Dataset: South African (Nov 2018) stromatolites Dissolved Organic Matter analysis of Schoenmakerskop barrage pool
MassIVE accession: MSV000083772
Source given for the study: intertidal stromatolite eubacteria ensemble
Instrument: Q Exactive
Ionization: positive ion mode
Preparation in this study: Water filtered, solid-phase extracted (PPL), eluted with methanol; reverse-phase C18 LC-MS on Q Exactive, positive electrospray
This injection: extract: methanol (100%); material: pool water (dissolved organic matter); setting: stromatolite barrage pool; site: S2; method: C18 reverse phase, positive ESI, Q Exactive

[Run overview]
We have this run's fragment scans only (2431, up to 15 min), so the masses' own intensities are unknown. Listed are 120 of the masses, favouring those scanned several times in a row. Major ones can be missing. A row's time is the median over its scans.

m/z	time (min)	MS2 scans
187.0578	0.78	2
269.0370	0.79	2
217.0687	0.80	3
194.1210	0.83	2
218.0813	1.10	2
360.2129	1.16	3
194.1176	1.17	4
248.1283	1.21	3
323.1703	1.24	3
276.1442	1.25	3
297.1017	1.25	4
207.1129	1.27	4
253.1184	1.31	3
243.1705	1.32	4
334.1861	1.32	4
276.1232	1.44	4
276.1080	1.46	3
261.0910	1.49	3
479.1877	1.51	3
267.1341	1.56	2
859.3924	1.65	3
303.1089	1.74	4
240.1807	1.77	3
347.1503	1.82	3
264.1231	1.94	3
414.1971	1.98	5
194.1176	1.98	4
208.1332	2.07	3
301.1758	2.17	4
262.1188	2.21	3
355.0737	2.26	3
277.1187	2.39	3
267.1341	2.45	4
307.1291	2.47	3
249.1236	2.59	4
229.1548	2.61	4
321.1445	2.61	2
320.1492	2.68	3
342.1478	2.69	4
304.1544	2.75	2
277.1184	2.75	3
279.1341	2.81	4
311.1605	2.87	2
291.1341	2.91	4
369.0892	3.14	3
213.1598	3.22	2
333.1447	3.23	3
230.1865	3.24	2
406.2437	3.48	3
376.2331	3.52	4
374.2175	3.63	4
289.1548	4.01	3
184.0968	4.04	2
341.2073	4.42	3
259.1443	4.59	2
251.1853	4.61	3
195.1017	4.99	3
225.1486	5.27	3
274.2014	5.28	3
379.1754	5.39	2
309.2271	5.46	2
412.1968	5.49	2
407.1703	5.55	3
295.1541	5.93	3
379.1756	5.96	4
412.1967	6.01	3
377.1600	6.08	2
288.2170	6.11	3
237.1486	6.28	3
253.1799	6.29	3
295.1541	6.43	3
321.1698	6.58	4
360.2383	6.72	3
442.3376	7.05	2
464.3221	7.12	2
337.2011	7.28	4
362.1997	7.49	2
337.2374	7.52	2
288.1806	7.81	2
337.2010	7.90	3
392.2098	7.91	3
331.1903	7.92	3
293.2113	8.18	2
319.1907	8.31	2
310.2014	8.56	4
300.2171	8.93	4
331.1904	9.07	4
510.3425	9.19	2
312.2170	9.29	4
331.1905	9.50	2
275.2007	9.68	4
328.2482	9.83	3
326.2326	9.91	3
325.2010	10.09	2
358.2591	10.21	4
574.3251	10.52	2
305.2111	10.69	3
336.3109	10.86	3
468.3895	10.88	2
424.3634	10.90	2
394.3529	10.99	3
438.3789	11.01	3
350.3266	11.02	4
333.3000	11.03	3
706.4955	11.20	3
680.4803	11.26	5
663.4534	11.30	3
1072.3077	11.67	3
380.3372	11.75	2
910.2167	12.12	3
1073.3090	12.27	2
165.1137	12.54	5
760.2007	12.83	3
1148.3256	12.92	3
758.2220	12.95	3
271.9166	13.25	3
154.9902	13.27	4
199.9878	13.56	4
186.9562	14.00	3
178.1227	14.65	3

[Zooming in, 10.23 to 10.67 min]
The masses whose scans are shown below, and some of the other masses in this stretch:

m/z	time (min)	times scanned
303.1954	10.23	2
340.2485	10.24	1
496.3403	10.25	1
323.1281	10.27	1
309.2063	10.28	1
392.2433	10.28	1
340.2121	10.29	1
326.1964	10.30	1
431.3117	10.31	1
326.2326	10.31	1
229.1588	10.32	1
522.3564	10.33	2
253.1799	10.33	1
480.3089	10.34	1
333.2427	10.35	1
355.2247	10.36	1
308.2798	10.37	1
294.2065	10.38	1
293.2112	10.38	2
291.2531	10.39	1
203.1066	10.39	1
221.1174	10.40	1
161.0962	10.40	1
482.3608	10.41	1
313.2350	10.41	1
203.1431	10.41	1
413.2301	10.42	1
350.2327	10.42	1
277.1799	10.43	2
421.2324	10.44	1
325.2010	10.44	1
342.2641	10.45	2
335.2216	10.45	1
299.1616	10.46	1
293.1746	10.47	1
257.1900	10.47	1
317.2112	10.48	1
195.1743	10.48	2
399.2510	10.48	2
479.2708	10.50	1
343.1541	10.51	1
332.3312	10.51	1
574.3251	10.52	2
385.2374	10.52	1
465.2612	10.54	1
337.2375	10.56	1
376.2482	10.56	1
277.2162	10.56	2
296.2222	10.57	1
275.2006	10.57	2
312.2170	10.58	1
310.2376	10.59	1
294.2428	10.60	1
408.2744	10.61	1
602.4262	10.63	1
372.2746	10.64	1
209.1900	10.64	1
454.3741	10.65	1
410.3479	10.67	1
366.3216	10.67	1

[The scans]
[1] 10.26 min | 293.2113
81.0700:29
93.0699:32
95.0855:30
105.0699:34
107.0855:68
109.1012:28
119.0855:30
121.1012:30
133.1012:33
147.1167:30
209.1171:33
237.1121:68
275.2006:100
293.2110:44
Ion formula C18H29O3+; adduct and structure open. (p = 1.00). Class: Fatty Acyls.
Peaks: m/z 81.0700 C6H9+; m/z 93.0699 C7H9+; m/z 95.0855 C7H11+; m/z 105.0699 C8H9+; m/z 107.0855 C8H11+; m/z 109.1012 C8H13+; m/z 119.0855 C9H11+; m/z 133.1012 C10H13+; m/z 147.1167 C11H15+; m/z 209.1171 C12H17O3+ loss of C6H12; m/z 275.2006 C18H27O2+ loss of H2O; m/z 293.2110 C18H29O3+ (precursor)

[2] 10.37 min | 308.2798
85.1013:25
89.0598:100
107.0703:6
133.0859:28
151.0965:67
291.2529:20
[M+NH4]+ of C16H34O4; a weak lead is 2-[2-(2-decoxyethoxy)ethoxy]ethanol, CCCCCCCCCCOCCOCCOCCO or something close to it. (p = 0.56). Class: Organooxygen compounds.
Peaks: m/z 85.1013 C6H13+; m/z 107.0703 C4H11O3+; m/z 151.0965 C6H15O4+; m/z 291.2529 C16H35O4+ loss of NH3

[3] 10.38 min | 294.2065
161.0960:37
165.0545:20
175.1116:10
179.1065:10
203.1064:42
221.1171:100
Ion formula C17H28NO3+; adduct and structure open. (p = 1.00). Class: Benzene and substituted derivatives.
Peaks: m/z 161.0960 C11H13O+; m/z 165.0545 C9H9O3+; m/z 175.1116 C12H15O+; m/z 179.1065 C11H15O2+; m/z 221.1171 C13H17O3+ loss of C4H11N

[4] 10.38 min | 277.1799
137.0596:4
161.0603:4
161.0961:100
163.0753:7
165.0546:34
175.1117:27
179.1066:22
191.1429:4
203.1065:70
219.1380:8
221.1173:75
Ion formula C17H25O3+; adduct and structure open. (p = 1.00).
Peaks: m/z 161.0961 C11H13O+; m/z 163.0753 C10H11O2+; m/z 165.0546 C9H9O3+; m/z 175.1117 C12H15O+; m/z 179.1066 C11H15O2+ loss of C6H10O; m/z 203.1065 C13H15O2+ loss of C4H10O; m/z 219.1380 C14H19O2+ loss of C3H6O; m/z 221.1173 C13H17O3+ loss of C4H8
Ranked candidates for C17H24O3 [M+H]+: 0.10 CC(C)(C)C1=CC(=CC(=O)CO)C=C(C(C)(C)C)C1=O; 0.90 none of these

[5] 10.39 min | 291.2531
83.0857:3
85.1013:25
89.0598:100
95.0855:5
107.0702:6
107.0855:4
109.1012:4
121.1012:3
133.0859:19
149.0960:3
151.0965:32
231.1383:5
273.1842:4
Elutes with scan 2, and the two masses fit one molecule, C16H34O4, as [M+NH4]+ there and [M+H]+ here. The ion is then C16H35O4+.
Peaks: m/z 85.1013 C6H13+; m/z 95.0855 C7H11+; m/z 107.0702 C4H11O3+; m/z 107.0855 C8H11+; m/z 109.1012 C8H13+; m/z 151.0965 C6H15O4+

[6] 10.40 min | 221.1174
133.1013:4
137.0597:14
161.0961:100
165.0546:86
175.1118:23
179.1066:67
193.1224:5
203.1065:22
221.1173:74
Ion formula C13H17O3+; adduct and structure open. (p = 1.00).
Peaks: m/z 133.1013 C10H13+ loss of C3H4O3; m/z 137.0597 C8H9O2+ loss of C5H8O; m/z 161.0961 C11H13O+ loss of C2H4O2; m/z 165.0546 C9H9O3+ loss of C4H8; m/z 175.1118 C12H15O+ loss of CH2O2; m/z 179.1066 C11H15O2+ loss of C2H2O; m/z 193.1224 C12H17O2+ loss of CO; m/z 203.1065 C13H15O2+ loss of H2O; m/z 221.1173 C13H17O3+ (precursor)

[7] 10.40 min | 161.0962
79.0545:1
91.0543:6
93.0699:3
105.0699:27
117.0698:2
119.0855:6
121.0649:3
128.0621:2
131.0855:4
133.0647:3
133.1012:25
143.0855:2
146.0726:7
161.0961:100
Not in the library, but it fragments like 4-Phenyl-3-buten-2-one (CC(=O)C=Cc1ccccc1) offset by +14.0157 = +CH2. So [M+H]+ of C11H12O. Suggests one more CH2 (methylated form or homolog). The link is tentative.
Peaks: m/z 79.0545 C6H7+ loss of C5H6O; m/z 91.0543 C7H7+ loss of C4H6O; m/z 93.0699 C7H9+ loss of C4H4O; m/z 105.0699 C8H9+ loss of C3H4O; m/z 117.0698 C9H9+ loss of C2H4O; m/z 119.0855 C9H11+ loss of C2H2O; m/z 121.0649 C8H9O+ loss of C3H4; m/z 131.0855 C10H11+ loss of CH2O; m/z 133.1012 C10H13+ loss of CO; m/z 143.0855 C11H11+ loss of H2O; m/z 146.0726 C10H10O+•; m/z 161.0961 C11H13O+ (precursor)

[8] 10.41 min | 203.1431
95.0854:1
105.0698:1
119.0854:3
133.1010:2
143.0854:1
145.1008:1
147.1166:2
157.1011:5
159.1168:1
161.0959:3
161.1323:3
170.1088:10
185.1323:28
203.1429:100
Ion formula C14H19O+; adduct and structure open. (p = 1.00).
Peaks: m/z 119.0854 C9H11+ loss of C5H8O; m/z 133.1010 C10H13+ loss of C4H6O; m/z 143.0854 C11H11+ loss of C3H8O; m/z 145.1008 C11H13+ loss of C3H6O; m/z 147.1166 C11H15+ loss of C3H4O; m/z 157.1011 C12H13+ loss of C2H6O; m/z 159.1168 C12H15+ loss of C2H4O; m/z 161.0959 C11H13O+ loss of C3H6; m/z 161.1323 C12H17+ loss of C2H2O; m/z 170.1088 C13H14+•; m/z 185.1323 C14H17+ loss of H2O; m/z 203.1429 C14H19O+ (precursor)

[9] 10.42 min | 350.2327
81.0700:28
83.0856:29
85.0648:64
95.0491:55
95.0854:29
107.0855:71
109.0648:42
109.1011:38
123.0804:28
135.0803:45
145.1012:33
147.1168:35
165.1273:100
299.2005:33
Ion C20H32NO4+, likely [M+NH4]+ of C20H28O4; structure open. (p = 0.99).
Peaks: m/z 81.0700 C6H9+; m/z 83.0856 C6H11+; m/z 85.0648 C5H9O+; m/z 95.0491 C6H7O+; m/z 95.0854 C7H11+; m/z 107.0855 C8H11+; m/z 109.0648 C7H9O+; m/z 109.1011 C8H13+; m/z 123.0804 C8H11O+; m/z 135.0803 C9H11O+; m/z 145.1012 C11H13+; m/z 147.1168 C11H15+; m/z 165.1273 C11H17O+

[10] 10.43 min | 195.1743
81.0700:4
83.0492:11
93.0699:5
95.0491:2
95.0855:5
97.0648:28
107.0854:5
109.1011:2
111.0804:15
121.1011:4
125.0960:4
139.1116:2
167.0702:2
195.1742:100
Ion formula C13H23O+; adduct and structure open. (p = 1.00).
Peaks: m/z 81.0700 C6H9+; m/z 83.0492 C5H7O+; m/z 93.0699 C7H9+; m/z 95.0491 C6H7O+; m/z 95.0855 C7H11+; m/z 97.0648 C6H9O+ loss of C7H14; m/z 107.0854 C8H11+ loss of C5H12O; m/z 109.1011 C8H13+ loss of C5H10O; m/z 111.0804 C7H11O+ loss of C6H12; m/z 125.0960 C8H13O+ loss of C5H10; m/z 139.1116 C9H15O+ loss of C4H8; m/z 195.1742 C13H23O+ (precursor)

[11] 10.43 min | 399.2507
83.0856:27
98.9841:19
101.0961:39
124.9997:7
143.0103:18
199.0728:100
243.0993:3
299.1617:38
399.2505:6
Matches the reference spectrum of Tri(butoxyethyl)phosphate. Formula C18H39O7P, ion [M+H]+, structure CCCCOCCOP(=O)(OCCOCCCC)OCCOCCCC. Belongs to Organic acids and derivatives > Organic phosphoric acids and derivatives.
Peaks: m/z 83.0856 C6H11+; m/z 98.9841 H4O4P+; m/z 101.0961 C6H13O+ (piece *CCOCCCC); m/z 124.9997 C2H6O4P+; m/z 143.0103 C2H8O5P+; m/z 199.0728 C6H16O5P+; m/z 243.0993 C8H20O6P+; m/z 299.1617 C12H28O6P+ (piece *OP(=O)(OCCOCCCC)OCCOCCCC); m/z 399.2505 C18H40O7P+ (precursor)

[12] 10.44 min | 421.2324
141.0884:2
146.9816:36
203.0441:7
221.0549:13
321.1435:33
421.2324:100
Comes out with scan 11, and together they fit one molecule, C18H39O7P, as [M+H]+ there and [M+Na]+ here. That would make the ion C18H39NaO7P+.
Peaks: m/z 141.0884 C6H14NaO2+; m/z 146.9816 C2H5NaO4P+; m/z 203.0441 C6H13NaO4P+; m/z 221.0549 C6H15NaO5P+; m/z 321.1435 C12H27NaO6P+; m/z 421.2324 C18H39NaO7P+ (precursor)
Ranked candidates for C18H39O7P [M+Na]+: 0.17 Tri(butoxyethyl)phosphate, CCCCOCCOP(=O)(OCCOCCCC)OCCOCCCC; 0.83 none of these

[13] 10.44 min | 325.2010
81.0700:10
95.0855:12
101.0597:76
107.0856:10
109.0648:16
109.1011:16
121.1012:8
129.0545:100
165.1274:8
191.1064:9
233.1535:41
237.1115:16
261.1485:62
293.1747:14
Ion formula C18H29O5+; adduct and structure open. (p = 0.98).
Peaks: m/z 81.0700 C6H9+; m/z 95.0855 C7H11+; m/z 101.0597 C5H9O2+; m/z 107.0856 C8H11+; m/z 109.0648 C7H9O+; m/z 109.1011 C8H13+; m/z 129.0545 C6H9O3+; m/z 165.1274 C11H17O+; m/z 191.1064 C12H15O2+; m/z 233.1535 C15H21O2+ loss of C3H8O3; m/z 237.1115 C13H17O4+ loss of C5H12O; m/z 261.1485 C16H21O3+; m/z 293.1747 C17H25O4+ loss of CH4O

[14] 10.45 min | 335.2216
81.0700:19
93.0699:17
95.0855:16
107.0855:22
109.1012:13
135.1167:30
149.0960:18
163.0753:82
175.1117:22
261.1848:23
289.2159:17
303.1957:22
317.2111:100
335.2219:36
Ion C20H31O4+, likely [M+H]+ of C20H30O4; structure open. (p = 0.95).
Peaks: m/z 81.0700 C6H9+; m/z 93.0699 C7H9+; m/z 95.0855 C7H11+; m/z 107.0855 C8H11+; m/z 109.1012 C8H13+; m/z 135.1167 C10H15+; m/z 149.0960 C10H13O+; m/z 163.0753 C10H11O2+; m/z 175.1117 C12H15O+; m/z 261.1848 C17H25O2+ loss of C3H6O2; m/z 289.2159 C19H29O2+ loss of CH2O2; m/z 303.1957 C19H27O3+ loss of CH4O; m/z 317.2111 C20H29O3+ loss of H2O; m/z 335.2219 C20H31O4+ (precursor)

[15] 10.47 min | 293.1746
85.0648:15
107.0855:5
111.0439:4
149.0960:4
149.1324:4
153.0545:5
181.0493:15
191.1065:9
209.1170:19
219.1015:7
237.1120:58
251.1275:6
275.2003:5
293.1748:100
Ion formula C17H25O4+; adduct and structure open. (p = 0.99).
Peaks: m/z 85.0648 C5H9O+; m/z 107.0855 C8H11+; m/z 111.0439 C6H7O2+; m/z 149.0960 C10H13O+; m/z 149.1324 C11H17+; m/z 153.0545 C8H9O3+; m/z 181.0493 C9H9O4+; m/z 191.1065 C12H15O2+; m/z 209.1170 C12H17O3+ loss of C5H8O; m/z 219.1015 C13H15O3+ loss of C4H10O; m/z 237.1120 C13H17O4+ loss of C4H8; m/z 251.1275 C14H19O4+ loss of C3H6; m/z 293.1748 C17H25O4+ (precursor)

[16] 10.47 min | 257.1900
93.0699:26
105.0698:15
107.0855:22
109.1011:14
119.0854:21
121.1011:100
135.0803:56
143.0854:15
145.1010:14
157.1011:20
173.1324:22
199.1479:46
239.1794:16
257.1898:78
Ion formula C18H25O+; adduct and structure open. (p = 1.00). Class: Prenol lipids.
Peaks: m/z 93.0699 C7H9+; m/z 105.0698 C8H9+; m/z 107.0855 C8H11+; m/z 109.1011 C8H13+; m/z 119.0854 C9H11+; m/z 135.0803 C9H11O+; m/z 143.0854 C11H11+; m/z 145.1010 C11H13+; m/z 157.1011 C12H13+; m/z 173.1324 C13H17+ loss of C5H8O; m/z 199.1479 C15H19+ loss of C3H6O; m/z 239.1794 C18H23+ loss of H2O; m/z 257.1898 C18H25O+ (precursor)

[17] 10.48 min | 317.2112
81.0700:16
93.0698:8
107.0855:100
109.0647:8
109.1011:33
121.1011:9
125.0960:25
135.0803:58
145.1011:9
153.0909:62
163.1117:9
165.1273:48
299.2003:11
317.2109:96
Comes out with scan 14, and the two masses fit one molecule, C20H30O4, as [M+H]+ there and [M+H-H2O]+ here. So this ion is probably C20H29O3+.
Peaks: m/z 81.0700 C6H9+; m/z 93.0698 C7H9+; m/z 107.0855 C8H11+; m/z 109.0647 C7H9O+; m/z 109.1011 C8H13+; m/z 125.0960 C8H13O+; m/z 135.0803 C9H11O+; m/z 145.1011 C11H13+; m/z 153.0909 C9H13O2+; m/z 163.1117 C11H15O+; m/z 165.1273 C11H17O+; m/z 299.2003 C20H27O2+ loss of H2O; m/z 317.2109 C20H29O3+ (precursor)

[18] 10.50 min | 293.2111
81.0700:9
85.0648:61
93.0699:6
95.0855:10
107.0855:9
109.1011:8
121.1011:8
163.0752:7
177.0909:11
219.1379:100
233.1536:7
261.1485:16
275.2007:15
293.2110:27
Ion formula C18H29O3+; adduct and structure open. (p = 1.00).
Peaks: m/z 81.0700 C6H9+; m/z 85.0648 C5H9O+; m/z 93.0699 C7H9+; m/z 95.0855 C7H11+; m/z 107.0855 C8H11+; m/z 109.1011 C8H13+; m/z 163.0752 C10H11O2+; m/z 177.0909 C11H13O2+; m/z 219.1379 C14H19O2+ loss of C4H10O; m/z 233.1536 C15H21O2+ loss of C3H8O; m/z 275.2007 C18H27O2+ loss of H2O; m/z 293.2110 C18H29O3+ (precursor)

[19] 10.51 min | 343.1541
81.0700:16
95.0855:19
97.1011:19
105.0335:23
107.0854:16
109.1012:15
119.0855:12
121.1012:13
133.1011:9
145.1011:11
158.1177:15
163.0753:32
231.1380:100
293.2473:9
[M+H]+ of C20H22O5; probably Di(propylene glycol) dibenzoate, CC(COCC(C)OC(=O)c1ccccc1)OC(=O)c1ccccc1 or a near isomer. (p = 0.74). Class: Benzene and substituted derivatives.
Peaks: m/z 81.0700 C6H9+; m/z 95.0855 C7H11+; m/z 97.1011 C7H13+; m/z 105.0335 C7H5O+; m/z 107.0854 C8H11+; m/z 109.1012 C8H13+; m/z 119.0855 C9H11+; m/z 133.1011 C10H13+; m/z 145.1011 C11H13+; m/z 163.0753 C10H11O2+; m/z 231.1380 C15H19O2+
Ranked candidates for C20H22O5 [M+H]+: 0.14 Di(propylene glycol) dibenzoate, CC(COCC(C)OC(=O)c1ccccc1)OC(=O)c1ccccc1; 0.03 2-(2-benzoyloxypropoxy)propyl benzoate, CC(COC(=O)c1ccccc1)OCC(C)OC(=O)c1ccccc1; 0.03 1-(1-benzoyloxypropoxy)propyl benzoate, CCC(OC(=O)c1ccccc1)OC(CC)OC(=O)c1ccccc1; 0.80 none of these

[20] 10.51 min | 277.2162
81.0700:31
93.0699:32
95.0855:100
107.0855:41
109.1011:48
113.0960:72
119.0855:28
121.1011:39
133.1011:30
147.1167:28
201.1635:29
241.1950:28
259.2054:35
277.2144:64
Level 3: C18H30O3 | [M+H-H2O]+ | FA 18:3;O or isomer. The places of the oxygens and of any double bond are not determined. Compound class: fatty acid.
Peaks: m/z 81.0700 C6H9+; m/z 93.0699 C7H9+; m/z 95.0855 C7H11+; m/z 107.0855 C8H11+; m/z 109.1011 C8H13+; m/z 119.0855 C9H11+; m/z 133.1011 C10H13+; m/z 147.1167 C11H15+; m/z 241.1950 C18H25+ loss of 2 H2O; m/z 259.2054 C18H27O+ loss of H2O; m/z 277.2144 C18H29O2+ (precursor)

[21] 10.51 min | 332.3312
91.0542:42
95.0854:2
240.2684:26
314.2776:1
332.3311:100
Ion formula C23H42N+; adduct and structure open. (p = 1.00). Class: Benzene and substituted derivatives.
Peaks: m/z 91.0542 C7H7+; m/z 240.2684 C16H34N+ loss of C7H8; m/z 332.3311 C23H42N+ (precursor)

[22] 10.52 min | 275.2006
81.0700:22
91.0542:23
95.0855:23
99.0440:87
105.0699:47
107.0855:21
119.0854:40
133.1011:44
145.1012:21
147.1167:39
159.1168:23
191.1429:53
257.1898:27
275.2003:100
Ion formula C18H27O2+; adduct and structure open. (p = 1.00).
Peaks: m/z 81.0700 C6H9+; m/z 91.0542 C7H7+; m/z 95.0855 C7H11+; m/z 99.0440 C5H7O2+; m/z 105.0699 C8H9+; m/z 107.0855 C8H11+; m/z 119.0854 C9H11+; m/z 133.1011 C10H13+; m/z 145.1012 C11H13+; m/z 147.1167 C11H15+; m/z 159.1168 C12H15+; m/z 191.1429 C13H19O+ loss of C5H8O; m/z 257.1898 C18H25O+ loss of H2O; m/z 275.2003 C18H27O2+ (precursor)

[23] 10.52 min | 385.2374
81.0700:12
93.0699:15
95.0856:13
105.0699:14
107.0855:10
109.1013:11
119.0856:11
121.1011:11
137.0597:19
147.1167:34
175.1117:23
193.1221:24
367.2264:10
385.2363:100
Ion formula C24H33O4+; adduct and structure open. (p = 1.00).
Peaks: m/z 81.0700 C6H9+; m/z 93.0699 C7H9+; m/z 95.0856 C7H11+; m/z 105.0699 C8H9+; m/z 107.0855 C8H11+; m/z 109.1013 C8H13+; m/z 119.0856 C9H11+; m/z 137.0597 C8H9O2+; m/z 147.1167 C11H15+; m/z 175.1117 C12H15O+; m/z 193.1221 C12H17O2+; m/z 367.2264 C24H31O3+ loss of H2O; m/z 385.2363 C24H33O4+ (precursor)

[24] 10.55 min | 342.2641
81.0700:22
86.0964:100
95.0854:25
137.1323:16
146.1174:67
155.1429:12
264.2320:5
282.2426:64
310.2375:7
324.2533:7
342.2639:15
Ion formula C19H36NO4+; adduct and structure open. (p = 1.00). Class: Carboxylic acids and derivatives.
Peaks: m/z 81.0700 C6H9+; m/z 86.0964 C5H12N+; m/z 95.0854 C7H11+; m/z 137.1323 C10H17+; m/z 146.1174 C7H16NO2+; m/z 155.1429 C10H19O+; m/z 264.2320 C17H30NO+ loss of C2H6O3; m/z 282.2426 C17H32NO2+ loss of C2H4O2; m/z 310.2375 C18H32NO3+ loss of CH4O; m/z 324.2533 C19H34NO3+ loss of H2O; m/z 342.2639 C19H36NO4+ (precursor)

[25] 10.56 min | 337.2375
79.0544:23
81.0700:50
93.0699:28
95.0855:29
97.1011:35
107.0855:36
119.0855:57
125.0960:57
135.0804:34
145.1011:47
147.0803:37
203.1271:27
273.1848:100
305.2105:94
Ion formula C20H33O4+; adduct and structure open. (p = 1.00).
Peaks: m/z 79.0544 C6H7+; m/z 81.0700 C6H9+; m/z 93.0699 C7H9+; m/z 95.0855 C7H11+; m/z 97.1011 C7H13+; m/z 107.0855 C8H11+; m/z 119.0855 C9H11+; m/z 125.0960 C8H13O+; m/z 135.0804 C9H11O+; m/z 145.1011 C11H13+; m/z 147.0803 C10H11O+; m/z 203.1271 C10H19O4+; m/z 273.1848 C18H25O2+; m/z 305.2105 C19H29O3+ loss of CH4O

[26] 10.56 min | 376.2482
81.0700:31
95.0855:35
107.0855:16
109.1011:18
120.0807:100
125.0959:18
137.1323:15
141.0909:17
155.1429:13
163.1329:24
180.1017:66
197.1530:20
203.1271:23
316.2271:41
Ion formula C22H34NO4+; adduct and structure open. (p = 0.99). Class: Carboxylic acids and derivatives.
Peaks: m/z 81.0700 C6H9+; m/z 95.0855 C7H11+; m/z 107.0855 C8H11+; m/z 109.1011 C8H13+; m/z 120.0807 C8H10N+; m/z 125.0959 C8H13O+; m/z 137.1323 C10H17+; m/z 141.0909 C8H13O2+; m/z 155.1429 C10H19O+; m/z 163.1329 C8H19O3+; m/z 180.1017 C10H14NO2+; m/z 197.1530 C12H21O2+; m/z 203.1271 C10H19O4+; m/z 316.2271 C20H30NO2+ loss of C2H4O2

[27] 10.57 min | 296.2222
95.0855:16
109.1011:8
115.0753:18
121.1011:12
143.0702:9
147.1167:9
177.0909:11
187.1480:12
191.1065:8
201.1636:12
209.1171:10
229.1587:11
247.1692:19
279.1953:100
Ion formula C17H30NO3+; adduct and structure open. (p = 1.00).
Peaks: m/z 95.0855 C7H11+; m/z 109.1011 C8H13+; m/z 115.0753 C6H11O2+; m/z 143.0702 C7H11O3+; m/z 147.1167 C11H15+; m/z 187.1480 C14H19+; m/z 201.1636 C15H21+; m/z 209.1171 C12H17O3+ loss of C5H13N; m/z 229.1587 C16H21O+; m/z 247.1692 C16H23O2+; m/z 279.1953 C17H27O3+ loss of NH3

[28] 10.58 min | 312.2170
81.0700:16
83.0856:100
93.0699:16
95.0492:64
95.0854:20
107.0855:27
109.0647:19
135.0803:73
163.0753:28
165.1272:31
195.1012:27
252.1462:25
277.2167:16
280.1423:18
Ion formula C17H30NO4+; adduct and structure open. (p = 1.00).
Peaks: m/z 81.0700 C6H9+; m/z 83.0856 C6H11+; m/z 93.0699 C7H9+; m/z 95.0492 C6H7O+; m/z 95.0854 C7H11+; m/z 107.0855 C8H11+; m/z 109.0647 C7H9O+; m/z 135.0803 C9H11O+; m/z 163.0753 C10H11O2+; m/z 165.1272 C11H17O+; m/z 195.1012 C11H15O3+

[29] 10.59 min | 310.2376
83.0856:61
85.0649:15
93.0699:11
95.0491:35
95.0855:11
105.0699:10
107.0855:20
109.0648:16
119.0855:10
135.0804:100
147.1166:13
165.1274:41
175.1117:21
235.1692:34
Ion C18H32NO3+, likely [M+NH4]+ of C18H28O3; structure open. (p = 0.95).
Peaks: m/z 83.0856 C6H11+; m/z 85.0649 C5H9O+; m/z 93.0699 C7H9+; m/z 95.0491 C6H7O+; m/z 95.0855 C7H11+; m/z 105.0699 C8H9+; m/z 107.0855 C8H11+; m/z 109.0648 C7H9O+; m/z 119.0855 C9H11+; m/z 135.0804 C9H11O+; m/z 147.1166 C11H15+; m/z 165.1274 C11H17O+; m/z 235.1692 C15H23O2+ loss of C3H9NO

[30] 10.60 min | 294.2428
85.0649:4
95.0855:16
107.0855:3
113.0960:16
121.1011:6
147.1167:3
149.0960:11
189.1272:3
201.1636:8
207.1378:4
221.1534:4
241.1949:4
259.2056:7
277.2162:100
Ion C18H32NO2+, likely [M+NH4]+ of C18H28O2; structure open. (p = 0.98).
Peaks: m/z 85.0649 C5H9O+; m/z 95.0855 C7H11+; m/z 113.0960 C7H13O+; m/z 149.0960 C10H13O+; m/z 201.1636 C15H21+; m/z 259.2056 C18H27O+ loss of H2O + NH3; m/z 277.2162 C18H29O2+ loss of NH3

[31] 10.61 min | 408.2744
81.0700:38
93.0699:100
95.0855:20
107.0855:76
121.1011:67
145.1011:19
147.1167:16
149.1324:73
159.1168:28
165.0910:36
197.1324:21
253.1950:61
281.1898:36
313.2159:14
Ion C23H38NO5+, likely [M+NH4]+ of C23H34O5; structure open. (p = 0.98).
Peaks: m/z 81.0700 C6H9+; m/z 93.0699 C7H9+; m/z 95.0855 C7H11+; m/z 107.0855 C8H11+; m/z 145.1011 C11H13+; m/z 147.1167 C11H15+; m/z 149.1324 C11H17+; m/z 159.1168 C12H15+; m/z 165.0910 C10H13O2+; m/z 197.1324 C15H17+; m/z 281.1898 C20H25O+; m/z 313.2159 C21H29O2+

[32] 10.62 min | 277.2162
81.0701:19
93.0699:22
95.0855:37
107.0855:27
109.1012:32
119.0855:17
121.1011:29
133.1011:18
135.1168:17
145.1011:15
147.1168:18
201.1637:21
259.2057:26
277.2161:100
Appears at about the same time as scan 30, and together they fit one molecule, C18H28O2, as [M+NH4]+ there and [M+H]+ here. The ion is then C18H29O2+.
Peaks: m/z 81.0701 C6H9+; m/z 93.0699 C7H9+; m/z 95.0855 C7H11+; m/z 107.0855 C8H11+; m/z 109.1012 C8H13+; m/z 119.0855 C9H11+; m/z 133.1011 C10H13+; m/z 135.1168 C10H15+; m/z 145.1011 C11H13+; m/z 147.1168 C11H15+; m/z 201.1637 C15H21+ loss of C3H8O2; m/z 259.2057 C18H27O+ loss of H2O; m/z 277.2161 C18H29O2+ (precursor)

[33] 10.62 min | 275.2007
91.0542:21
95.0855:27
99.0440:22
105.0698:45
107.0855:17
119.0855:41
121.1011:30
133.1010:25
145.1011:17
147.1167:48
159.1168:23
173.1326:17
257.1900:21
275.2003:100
Elutes with scan 29, and together they fit one molecule, C18H28O3, as [M+NH4]+ there and [M+H-H2O]+ here. The ion is then C18H27O2+.
Peaks: m/z 91.0542 C7H7+; m/z 95.0855 C7H11+; m/z 99.0440 C5H7O2+; m/z 105.0698 C8H9+; m/z 107.0855 C8H11+; m/z 119.0855 C9H11+; m/z 133.1010 C10H13+; m/z 145.1011 C11H13+; m/z 147.1167 C11H15+; m/z 159.1168 C12H15+; m/z 173.1326 C13H17+; m/z 257.1900 C18H25O+ loss of H2O; m/z 275.2003 C18H27O2+ (precursor)

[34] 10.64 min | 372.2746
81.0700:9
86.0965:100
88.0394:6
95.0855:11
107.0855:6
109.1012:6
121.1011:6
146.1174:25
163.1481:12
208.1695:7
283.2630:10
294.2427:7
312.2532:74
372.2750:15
Ion formula C20H38NO5+; adduct and structure open. (p = 1.00). Class: Carboxylic acids and derivatives.
Peaks: m/z 81.0700 C6H9+; m/z 86.0965 C5H12N+; m/z 88.0394 C3H6NO2+; m/z 95.0855 C7H11+; m/z 107.0855 C8H11+; m/z 109.1012 C8H13+; m/z 146.1174 C7H16NO2+; m/z 163.1481 C12H19+; m/z 208.1695 C13H22NO+; m/z 283.2630 C18H35O2+ loss of C2H3NO3; m/z 294.2427 C18H32NO2+ loss of C2H6O3; m/z 312.2532 C18H34NO3+ loss of C2H4O2; m/z 372.2750 C20H38NO5+ (precursor)

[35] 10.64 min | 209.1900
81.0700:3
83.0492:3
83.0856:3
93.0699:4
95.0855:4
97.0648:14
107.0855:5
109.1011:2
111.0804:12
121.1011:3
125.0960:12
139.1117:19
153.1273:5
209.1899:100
Ion formula C14H25O+; adduct and structure open. (p = 1.00).
Peaks: m/z 81.0700 C6H9+; m/z 83.0492 C5H7O+; m/z 83.0856 C6H11+; m/z 93.0699 C7H9+; m/z 95.0855 C7H11+; m/z 97.0648 C6H9O+; m/z 107.0855 C8H11+; m/z 109.1011 C8H13+; m/z 111.0804 C7H11O+ loss of C7H14; m/z 125.0960 C8H13O+ loss of C6H12; m/z 139.1117 C9H15O+ loss of C5H10; m/z 153.1273 C10H17O+ loss of C4H8; m/z 209.1899 C14H25O+ (precursor)

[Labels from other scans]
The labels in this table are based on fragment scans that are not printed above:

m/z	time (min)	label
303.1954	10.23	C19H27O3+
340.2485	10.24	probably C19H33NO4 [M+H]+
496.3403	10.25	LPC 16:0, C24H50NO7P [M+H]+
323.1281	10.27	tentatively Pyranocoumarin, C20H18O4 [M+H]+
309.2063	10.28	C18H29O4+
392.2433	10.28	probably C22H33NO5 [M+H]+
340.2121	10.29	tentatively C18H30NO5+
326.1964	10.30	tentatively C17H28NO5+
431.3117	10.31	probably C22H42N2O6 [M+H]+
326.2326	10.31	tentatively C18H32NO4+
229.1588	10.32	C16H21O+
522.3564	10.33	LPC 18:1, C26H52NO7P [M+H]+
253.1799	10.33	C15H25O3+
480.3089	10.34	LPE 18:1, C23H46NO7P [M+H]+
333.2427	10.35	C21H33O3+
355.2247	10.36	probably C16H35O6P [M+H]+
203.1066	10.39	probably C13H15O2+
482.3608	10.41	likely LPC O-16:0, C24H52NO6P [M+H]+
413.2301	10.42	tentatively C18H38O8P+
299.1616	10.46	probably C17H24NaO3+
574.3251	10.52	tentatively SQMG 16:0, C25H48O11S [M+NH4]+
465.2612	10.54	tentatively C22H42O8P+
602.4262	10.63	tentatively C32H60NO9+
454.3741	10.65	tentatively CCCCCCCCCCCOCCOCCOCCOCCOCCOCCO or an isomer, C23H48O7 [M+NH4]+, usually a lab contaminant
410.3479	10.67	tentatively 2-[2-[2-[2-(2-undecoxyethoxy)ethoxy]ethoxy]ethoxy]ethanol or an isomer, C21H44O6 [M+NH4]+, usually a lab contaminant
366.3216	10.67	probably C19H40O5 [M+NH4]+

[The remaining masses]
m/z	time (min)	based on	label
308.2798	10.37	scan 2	tentatively 2-[2-(2-decoxyethoxy)ethoxy]ethanol or an isomer, C16H34O4 [M+NH4]+, usually a lab contaminant
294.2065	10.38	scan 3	C17H28NO3+
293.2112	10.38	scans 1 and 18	C18H29O3+
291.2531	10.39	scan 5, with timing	probably [M+H]+ of the molecule that gives 308.2798 (tentatively 2-[2-(2-decoxyethoxy)ethoxy]ethanol or an isomer), usually a lab contaminant
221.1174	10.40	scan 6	C13H17O3+
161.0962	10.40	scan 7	probably C11H12O [M+H]+
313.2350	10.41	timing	probably [M+Na]+ of the molecule that gives 308.2798 (tentatively 2-[2-(2-decoxyethoxy)ethoxy]ethanol or an isomer), usually a lab contaminant
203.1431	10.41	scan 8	C14H19O+
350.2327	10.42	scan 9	probably C20H28O4 [M+NH4]+
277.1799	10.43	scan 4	C17H25O3+
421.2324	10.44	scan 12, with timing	probably [M+Na]+ of the molecule that gives 399.2510 (putatively Tri(butoxyethyl)phosphate), usually a lab contaminant
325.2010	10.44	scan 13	C18H29O5+
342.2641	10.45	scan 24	C19H36NO4+
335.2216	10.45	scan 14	probably C20H30O4 [M+H]+
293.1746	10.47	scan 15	C17H25O4+
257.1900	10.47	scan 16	C18H25O+
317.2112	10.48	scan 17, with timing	probably [M+H-H2O]+ of the molecule that gives 335.2216 (C20H30O4)
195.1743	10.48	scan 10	C13H23O+
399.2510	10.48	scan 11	putatively Tri(butoxyethyl)phosphate, C18H39O7P [M+H]+, usually a lab contaminant
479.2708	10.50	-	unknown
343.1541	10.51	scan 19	likely Di(propylene glycol) dibenzoate or an isomer, C20H22O5 [M+H]+, usually a lab contaminant
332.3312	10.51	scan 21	C23H42N+
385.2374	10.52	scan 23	C24H33O4+
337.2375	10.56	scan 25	C20H33O4+
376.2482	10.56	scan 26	C22H34NO4+
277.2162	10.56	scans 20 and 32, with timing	tentatively FA 18:3;O or an isomer, C18H30O3 [M+H-H2O]+, though it may just be [M+H]+ of the molecule that gives 294.2428 (C18H28O2)
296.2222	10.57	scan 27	C17H30NO3+
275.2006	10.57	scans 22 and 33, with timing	probably [M+H-H2O]+ of the molecule that gives 310.2376 (C18H28O3)
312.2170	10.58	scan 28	C17H30NO4+
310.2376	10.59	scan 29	probably C18H28O3 [M+NH4]+
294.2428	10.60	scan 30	probably C18H28O2 [M+NH4]+
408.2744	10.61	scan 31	probably C23H34O5 [M+NH4]+
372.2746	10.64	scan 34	C20H38NO5+
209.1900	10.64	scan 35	C14H25O+

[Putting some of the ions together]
- At 10.37 min, 3 masses probably come from one molecule, tentatively 2-[2-(2-decoxyethoxy)ethoxy]ethanol or an isomer (C16H34O4), usually a lab contaminant: 308.2798 [M+NH4]+, 291.2531 [M+H]+ and 313.2350 [M+Na]+.
- At 10.45 min, 2 masses probably come from one molecule, C20H30O4: 335.2216 [M+H]+ and 317.2112 [M+H-H2O]+.
- At 10.48 min, 2 masses probably come from one molecule, putatively Tri(butoxyethyl)phosphate (C18H39O7P), usually a lab contaminant: 399.2510 [M+H]+ and 421.2324 [M+Na]+.
- At 10.59 min, 2 masses probably come from one molecule, C18H28O3: 310.2376 [M+NH4]+ and 275.2006 [M+H-H2O]+.